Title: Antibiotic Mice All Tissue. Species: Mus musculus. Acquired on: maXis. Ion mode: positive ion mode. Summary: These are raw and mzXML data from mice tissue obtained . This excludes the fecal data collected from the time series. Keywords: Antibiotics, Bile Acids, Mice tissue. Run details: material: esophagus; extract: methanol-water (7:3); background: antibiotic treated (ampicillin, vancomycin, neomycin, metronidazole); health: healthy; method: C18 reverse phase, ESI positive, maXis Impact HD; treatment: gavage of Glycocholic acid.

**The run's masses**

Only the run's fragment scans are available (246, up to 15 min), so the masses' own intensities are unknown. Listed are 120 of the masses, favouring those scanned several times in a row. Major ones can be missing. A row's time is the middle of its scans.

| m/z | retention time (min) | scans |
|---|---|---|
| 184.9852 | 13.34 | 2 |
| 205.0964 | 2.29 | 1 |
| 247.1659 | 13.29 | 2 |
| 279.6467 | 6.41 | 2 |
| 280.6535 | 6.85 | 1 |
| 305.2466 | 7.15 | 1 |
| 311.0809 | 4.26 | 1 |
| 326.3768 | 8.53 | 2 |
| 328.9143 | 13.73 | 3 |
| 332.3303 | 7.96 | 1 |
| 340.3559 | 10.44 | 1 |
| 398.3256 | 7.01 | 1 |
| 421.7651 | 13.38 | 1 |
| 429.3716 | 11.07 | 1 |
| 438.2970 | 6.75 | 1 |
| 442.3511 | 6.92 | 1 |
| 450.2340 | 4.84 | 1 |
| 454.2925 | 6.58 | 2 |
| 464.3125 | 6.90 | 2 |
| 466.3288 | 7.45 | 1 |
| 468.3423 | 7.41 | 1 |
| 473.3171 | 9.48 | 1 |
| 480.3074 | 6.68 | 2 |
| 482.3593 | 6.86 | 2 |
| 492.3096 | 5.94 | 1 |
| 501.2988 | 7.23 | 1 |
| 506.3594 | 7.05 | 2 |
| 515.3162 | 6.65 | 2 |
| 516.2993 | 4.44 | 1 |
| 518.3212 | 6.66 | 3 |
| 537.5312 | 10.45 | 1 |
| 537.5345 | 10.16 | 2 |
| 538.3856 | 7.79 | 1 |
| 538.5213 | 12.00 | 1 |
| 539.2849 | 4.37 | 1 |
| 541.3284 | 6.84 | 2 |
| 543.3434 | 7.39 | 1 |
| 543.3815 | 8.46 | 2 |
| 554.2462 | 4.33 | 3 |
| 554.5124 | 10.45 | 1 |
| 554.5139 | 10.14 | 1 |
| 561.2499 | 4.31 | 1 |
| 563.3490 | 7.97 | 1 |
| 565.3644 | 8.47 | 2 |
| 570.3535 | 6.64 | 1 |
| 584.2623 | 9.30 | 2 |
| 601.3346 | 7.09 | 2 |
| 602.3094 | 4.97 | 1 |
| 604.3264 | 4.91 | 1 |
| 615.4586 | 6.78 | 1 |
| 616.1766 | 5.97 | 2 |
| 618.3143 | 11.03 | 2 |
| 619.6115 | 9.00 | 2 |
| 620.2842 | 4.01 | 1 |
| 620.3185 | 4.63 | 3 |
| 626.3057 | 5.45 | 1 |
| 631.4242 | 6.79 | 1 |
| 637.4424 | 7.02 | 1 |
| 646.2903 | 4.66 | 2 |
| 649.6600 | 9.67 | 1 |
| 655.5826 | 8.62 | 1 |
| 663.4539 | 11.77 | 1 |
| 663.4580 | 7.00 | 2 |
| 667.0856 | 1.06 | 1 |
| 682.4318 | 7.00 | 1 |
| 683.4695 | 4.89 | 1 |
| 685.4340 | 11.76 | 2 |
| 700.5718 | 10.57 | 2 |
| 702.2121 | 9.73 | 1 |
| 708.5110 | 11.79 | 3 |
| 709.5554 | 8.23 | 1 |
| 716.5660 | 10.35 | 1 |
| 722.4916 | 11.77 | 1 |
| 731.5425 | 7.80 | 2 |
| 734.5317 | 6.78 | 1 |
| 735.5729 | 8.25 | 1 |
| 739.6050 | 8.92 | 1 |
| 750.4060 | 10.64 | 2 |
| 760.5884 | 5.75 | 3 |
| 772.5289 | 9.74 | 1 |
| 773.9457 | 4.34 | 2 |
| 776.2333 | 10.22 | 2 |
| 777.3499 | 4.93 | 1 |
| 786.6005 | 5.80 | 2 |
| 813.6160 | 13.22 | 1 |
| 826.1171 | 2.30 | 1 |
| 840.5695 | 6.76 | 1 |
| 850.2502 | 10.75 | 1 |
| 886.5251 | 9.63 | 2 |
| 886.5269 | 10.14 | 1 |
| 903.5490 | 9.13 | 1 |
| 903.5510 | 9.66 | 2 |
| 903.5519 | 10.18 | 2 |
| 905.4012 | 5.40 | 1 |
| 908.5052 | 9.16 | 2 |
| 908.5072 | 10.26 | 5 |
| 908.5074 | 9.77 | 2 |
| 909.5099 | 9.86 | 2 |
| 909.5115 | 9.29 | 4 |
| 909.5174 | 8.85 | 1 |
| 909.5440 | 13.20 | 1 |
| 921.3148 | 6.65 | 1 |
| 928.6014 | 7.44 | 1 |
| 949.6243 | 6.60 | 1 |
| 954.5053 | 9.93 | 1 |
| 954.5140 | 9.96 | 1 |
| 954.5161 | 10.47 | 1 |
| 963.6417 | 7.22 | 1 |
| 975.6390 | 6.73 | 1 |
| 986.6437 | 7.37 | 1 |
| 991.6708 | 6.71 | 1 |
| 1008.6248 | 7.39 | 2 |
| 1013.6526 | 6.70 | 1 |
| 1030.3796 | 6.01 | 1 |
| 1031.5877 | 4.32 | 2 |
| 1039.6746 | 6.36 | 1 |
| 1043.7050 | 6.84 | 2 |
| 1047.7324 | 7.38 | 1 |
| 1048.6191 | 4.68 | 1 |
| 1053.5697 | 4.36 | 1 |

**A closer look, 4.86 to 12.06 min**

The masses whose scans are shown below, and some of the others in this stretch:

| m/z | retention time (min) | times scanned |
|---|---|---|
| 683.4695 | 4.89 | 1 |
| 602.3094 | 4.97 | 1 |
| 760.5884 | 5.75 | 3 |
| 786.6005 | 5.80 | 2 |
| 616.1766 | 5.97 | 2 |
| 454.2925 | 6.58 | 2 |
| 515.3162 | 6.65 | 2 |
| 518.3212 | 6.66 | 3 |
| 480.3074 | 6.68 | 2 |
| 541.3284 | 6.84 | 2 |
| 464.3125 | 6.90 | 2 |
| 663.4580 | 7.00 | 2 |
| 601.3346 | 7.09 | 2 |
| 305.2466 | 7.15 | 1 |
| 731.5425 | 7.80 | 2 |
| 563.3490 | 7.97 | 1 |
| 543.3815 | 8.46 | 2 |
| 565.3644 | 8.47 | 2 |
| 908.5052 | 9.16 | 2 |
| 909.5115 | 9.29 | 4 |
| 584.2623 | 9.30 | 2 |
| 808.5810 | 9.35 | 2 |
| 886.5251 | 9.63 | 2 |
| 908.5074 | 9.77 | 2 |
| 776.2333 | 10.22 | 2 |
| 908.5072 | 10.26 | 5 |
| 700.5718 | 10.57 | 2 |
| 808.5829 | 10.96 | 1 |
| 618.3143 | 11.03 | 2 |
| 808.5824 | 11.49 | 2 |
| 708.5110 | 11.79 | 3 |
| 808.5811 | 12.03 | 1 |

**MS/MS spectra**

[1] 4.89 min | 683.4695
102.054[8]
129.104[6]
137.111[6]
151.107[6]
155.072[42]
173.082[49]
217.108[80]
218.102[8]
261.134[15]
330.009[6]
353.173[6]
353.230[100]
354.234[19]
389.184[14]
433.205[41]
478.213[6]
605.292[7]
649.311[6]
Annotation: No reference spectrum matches. No confident formula. By mass alone: 151.107 C5H15N2O3+, 102.054 C4H8NO2+.

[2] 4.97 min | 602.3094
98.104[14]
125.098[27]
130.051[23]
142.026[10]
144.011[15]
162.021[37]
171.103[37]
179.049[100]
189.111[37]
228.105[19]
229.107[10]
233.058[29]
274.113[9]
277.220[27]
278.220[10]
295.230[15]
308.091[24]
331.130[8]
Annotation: Fragments: 277.220 C15H33O2S+, 228.105 C11H18NO2S+, 189.111 C9H17O4+. Best ion formula, uncertain: C28H48N3O9S+.

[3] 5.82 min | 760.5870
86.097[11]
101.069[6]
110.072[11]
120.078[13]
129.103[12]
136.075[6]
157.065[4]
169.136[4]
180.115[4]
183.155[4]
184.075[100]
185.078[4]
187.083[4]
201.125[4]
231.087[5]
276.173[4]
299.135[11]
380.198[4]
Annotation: Assigned product ions: 136.075 C8H10NO+, 86.097 C5H12N+. Best ion formula, uncertain: C42H83NO8P+.

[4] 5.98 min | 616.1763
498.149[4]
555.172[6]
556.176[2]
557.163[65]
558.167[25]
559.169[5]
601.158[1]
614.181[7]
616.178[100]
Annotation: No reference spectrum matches. Ranked ion formulas (unconfirmed): C28H30N3O13+, score 0.13.

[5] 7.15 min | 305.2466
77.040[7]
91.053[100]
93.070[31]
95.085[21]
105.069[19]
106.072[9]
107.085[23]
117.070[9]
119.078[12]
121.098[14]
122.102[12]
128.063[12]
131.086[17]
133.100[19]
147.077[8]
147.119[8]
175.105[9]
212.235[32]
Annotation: Fragment formulas: 107.085 C8H11+, 93.070 C7H9+. Ion formula C20H33O2+; adduct and structure open. Some main peaks are unassigned, so the spectrum may be mixed.

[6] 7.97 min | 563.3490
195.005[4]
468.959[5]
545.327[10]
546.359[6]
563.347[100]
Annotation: Best ion formula, uncertain: C29H52N2NaO5S+. Another ion of the same compound would help confirm this.

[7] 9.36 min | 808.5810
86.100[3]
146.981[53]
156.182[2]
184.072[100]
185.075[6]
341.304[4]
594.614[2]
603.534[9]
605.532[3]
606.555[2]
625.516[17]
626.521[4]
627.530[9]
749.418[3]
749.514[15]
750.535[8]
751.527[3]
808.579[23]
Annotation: Probably PC 38:5, C46H82NO8P, as [M+H]+. Another ion of the same compound would help confirm this.

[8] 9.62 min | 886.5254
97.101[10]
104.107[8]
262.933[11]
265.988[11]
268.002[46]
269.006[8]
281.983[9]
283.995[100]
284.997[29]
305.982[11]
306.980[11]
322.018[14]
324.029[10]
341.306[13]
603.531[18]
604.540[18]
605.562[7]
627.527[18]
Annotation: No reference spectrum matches. No confident formula. By mass alone: 104.107 C5H14NO+, 97.101 C7H13+.

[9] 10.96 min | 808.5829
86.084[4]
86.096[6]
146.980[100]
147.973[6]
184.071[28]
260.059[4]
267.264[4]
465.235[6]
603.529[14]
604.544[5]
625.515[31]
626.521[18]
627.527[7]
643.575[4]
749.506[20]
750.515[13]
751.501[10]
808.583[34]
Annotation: Assigned ions: 749.506 C41H75NaO8P+, 465.235 C23H39NaO6P+. Ion formula C44H84NNaO8P+; adduct and structure open.

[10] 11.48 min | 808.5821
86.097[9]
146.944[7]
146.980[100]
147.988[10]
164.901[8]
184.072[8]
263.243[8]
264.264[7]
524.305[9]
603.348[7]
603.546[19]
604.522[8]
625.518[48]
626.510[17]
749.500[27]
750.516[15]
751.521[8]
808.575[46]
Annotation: Peaks explained: 146.980 C2H5NaO4P+, 86.097 C5H12N+. Ion formula C44H84NNaO8P+; adduct and structure open.

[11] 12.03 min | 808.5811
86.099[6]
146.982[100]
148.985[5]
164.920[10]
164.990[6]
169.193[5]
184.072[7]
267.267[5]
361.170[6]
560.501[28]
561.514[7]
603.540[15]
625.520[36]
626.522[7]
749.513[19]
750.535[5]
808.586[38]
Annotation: Assigned product ions: 750.535 C41H78NNaO7P+, 625.520 C41H69O4+, 267.267 C18H35O+, 146.982 C2H5NaO4P+. Ion formula C44H84NNaO8P+; adduct and structure open.

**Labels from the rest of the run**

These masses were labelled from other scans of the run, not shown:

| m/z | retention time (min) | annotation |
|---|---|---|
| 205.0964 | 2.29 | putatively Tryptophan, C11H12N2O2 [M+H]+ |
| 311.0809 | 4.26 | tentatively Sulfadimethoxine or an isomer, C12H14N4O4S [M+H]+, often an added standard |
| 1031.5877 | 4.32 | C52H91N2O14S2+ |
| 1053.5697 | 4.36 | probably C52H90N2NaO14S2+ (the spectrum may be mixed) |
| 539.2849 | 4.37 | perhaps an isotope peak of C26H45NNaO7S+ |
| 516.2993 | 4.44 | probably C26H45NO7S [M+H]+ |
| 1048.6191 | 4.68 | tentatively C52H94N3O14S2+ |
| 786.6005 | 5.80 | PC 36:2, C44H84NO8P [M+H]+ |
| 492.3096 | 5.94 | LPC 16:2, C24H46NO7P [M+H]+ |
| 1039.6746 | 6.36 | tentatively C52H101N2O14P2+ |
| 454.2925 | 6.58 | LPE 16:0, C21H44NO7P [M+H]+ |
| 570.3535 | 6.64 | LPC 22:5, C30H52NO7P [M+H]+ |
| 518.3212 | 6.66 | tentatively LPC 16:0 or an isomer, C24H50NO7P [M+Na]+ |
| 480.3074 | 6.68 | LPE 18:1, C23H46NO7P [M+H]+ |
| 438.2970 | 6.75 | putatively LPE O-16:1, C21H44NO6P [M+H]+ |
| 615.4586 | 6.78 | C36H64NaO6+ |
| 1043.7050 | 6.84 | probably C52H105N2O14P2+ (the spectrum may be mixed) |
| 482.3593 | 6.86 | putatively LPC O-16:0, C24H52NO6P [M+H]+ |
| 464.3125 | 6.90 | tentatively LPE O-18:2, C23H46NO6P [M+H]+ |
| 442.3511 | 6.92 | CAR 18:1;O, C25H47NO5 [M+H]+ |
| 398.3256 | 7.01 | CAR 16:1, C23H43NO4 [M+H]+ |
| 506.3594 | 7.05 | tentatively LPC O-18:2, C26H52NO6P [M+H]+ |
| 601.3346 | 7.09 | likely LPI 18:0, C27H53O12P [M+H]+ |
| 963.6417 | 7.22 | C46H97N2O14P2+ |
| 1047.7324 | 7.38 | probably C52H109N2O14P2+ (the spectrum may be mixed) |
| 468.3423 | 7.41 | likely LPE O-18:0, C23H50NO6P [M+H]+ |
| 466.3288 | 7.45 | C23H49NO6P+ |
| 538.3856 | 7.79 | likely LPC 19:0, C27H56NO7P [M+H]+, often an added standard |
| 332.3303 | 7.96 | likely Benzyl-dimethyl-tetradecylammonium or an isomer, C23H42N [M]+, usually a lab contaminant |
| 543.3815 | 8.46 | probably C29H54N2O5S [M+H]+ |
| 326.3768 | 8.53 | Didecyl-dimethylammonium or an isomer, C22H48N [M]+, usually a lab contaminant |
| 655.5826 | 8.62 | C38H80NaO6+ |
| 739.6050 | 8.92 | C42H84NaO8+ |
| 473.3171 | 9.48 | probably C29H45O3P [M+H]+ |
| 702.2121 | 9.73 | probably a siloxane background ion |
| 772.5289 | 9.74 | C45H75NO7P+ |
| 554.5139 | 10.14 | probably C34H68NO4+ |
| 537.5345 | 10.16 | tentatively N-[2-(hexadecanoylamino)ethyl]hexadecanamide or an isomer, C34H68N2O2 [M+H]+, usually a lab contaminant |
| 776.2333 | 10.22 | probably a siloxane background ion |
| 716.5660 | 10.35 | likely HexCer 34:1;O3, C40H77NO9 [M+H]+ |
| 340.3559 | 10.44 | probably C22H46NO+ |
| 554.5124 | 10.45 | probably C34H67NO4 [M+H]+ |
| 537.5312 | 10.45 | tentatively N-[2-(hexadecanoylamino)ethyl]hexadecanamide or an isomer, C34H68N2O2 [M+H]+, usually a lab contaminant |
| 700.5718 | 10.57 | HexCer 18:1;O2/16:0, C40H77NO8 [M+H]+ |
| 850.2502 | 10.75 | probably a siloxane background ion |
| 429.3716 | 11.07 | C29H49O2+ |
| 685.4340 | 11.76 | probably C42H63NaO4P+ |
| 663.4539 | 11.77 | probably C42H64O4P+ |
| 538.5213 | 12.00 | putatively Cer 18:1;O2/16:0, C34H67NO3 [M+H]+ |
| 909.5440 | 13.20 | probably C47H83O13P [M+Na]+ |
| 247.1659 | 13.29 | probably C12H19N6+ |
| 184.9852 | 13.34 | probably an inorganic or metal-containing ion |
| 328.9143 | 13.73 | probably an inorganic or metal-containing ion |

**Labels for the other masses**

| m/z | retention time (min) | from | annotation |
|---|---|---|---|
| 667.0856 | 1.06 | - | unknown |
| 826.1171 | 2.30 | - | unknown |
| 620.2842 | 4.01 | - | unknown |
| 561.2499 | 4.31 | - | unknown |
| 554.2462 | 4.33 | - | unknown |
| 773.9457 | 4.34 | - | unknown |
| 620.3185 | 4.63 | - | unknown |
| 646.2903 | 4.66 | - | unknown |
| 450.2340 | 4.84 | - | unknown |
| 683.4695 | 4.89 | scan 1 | unknown |
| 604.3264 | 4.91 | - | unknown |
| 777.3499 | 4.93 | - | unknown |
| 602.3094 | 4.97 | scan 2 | tentatively C28H48N3O9S+ |
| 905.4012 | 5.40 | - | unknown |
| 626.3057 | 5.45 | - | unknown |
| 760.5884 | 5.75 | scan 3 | tentatively C42H83NO8P+ |
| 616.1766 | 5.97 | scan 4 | unknown |
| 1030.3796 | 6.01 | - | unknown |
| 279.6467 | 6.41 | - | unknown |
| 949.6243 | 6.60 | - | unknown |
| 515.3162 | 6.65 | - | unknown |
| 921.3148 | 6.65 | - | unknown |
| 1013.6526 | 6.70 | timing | probably [2M+Na]+ of the molecule that gives 518.3212 (tentatively LPC 16:0 or an isomer) |
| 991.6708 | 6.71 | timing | probably [2M+H]+ of the molecule that gives 518.3212 (tentatively LPC 16:0 or an isomer) |
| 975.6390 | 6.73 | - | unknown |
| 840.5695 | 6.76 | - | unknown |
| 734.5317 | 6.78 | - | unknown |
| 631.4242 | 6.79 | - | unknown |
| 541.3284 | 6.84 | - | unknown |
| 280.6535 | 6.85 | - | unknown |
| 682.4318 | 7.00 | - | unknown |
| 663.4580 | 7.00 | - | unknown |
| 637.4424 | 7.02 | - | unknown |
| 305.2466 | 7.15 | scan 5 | probably C20H33O2+ (the spectrum may be mixed) |
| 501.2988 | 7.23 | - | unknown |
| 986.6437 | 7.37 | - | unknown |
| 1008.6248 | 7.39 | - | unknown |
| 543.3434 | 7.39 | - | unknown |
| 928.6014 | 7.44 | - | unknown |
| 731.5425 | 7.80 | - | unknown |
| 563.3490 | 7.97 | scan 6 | tentatively C29H52N2NaO5S+ |
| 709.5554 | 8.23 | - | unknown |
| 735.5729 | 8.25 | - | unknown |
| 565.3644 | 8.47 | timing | probably [M+Na]+ of the molecule that gives 543.3815 (C29H54N2O5S) |
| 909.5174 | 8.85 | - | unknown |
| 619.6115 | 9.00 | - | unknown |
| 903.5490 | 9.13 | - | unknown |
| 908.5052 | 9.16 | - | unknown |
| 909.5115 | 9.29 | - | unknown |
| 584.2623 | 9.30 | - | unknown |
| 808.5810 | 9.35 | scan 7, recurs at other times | likely PC 38:5, C46H82NO8P [M+H]+ (perhaps background, or a peak's tail) |
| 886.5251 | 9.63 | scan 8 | unknown |
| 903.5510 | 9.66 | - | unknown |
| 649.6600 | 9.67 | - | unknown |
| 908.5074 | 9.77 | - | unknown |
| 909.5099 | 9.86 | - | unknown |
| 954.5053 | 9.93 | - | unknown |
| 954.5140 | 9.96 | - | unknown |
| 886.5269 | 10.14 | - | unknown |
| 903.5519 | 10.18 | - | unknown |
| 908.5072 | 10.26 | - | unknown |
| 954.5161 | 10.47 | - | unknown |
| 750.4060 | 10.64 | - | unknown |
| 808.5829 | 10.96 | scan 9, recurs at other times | probably C44H84NNaO8P+ (perhaps background, or a peak's tail) |
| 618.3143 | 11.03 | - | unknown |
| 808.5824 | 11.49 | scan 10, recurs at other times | C44H84NNaO8P+ (perhaps background, or a peak's tail) |
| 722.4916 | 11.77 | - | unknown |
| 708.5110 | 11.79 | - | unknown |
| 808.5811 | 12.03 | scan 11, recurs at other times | C44H84NNaO8P+ (perhaps background, or a peak's tail) |
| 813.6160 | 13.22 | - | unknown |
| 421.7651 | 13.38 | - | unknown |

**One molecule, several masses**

- At 6.66 min, 3 masses probably come from one molecule, tentatively LPC 16:0 or an isomer (C24H50NO7P): 518.3212 [M+Na]+, 991.6708 [2M+H]+ and 1013.6526 [2M+Na]+.
- At 8.46 min, 2 masses probably come from one molecule, C29H54N2O5S: 543.3815 [M+H]+ and 565.3644 [M+Na]+.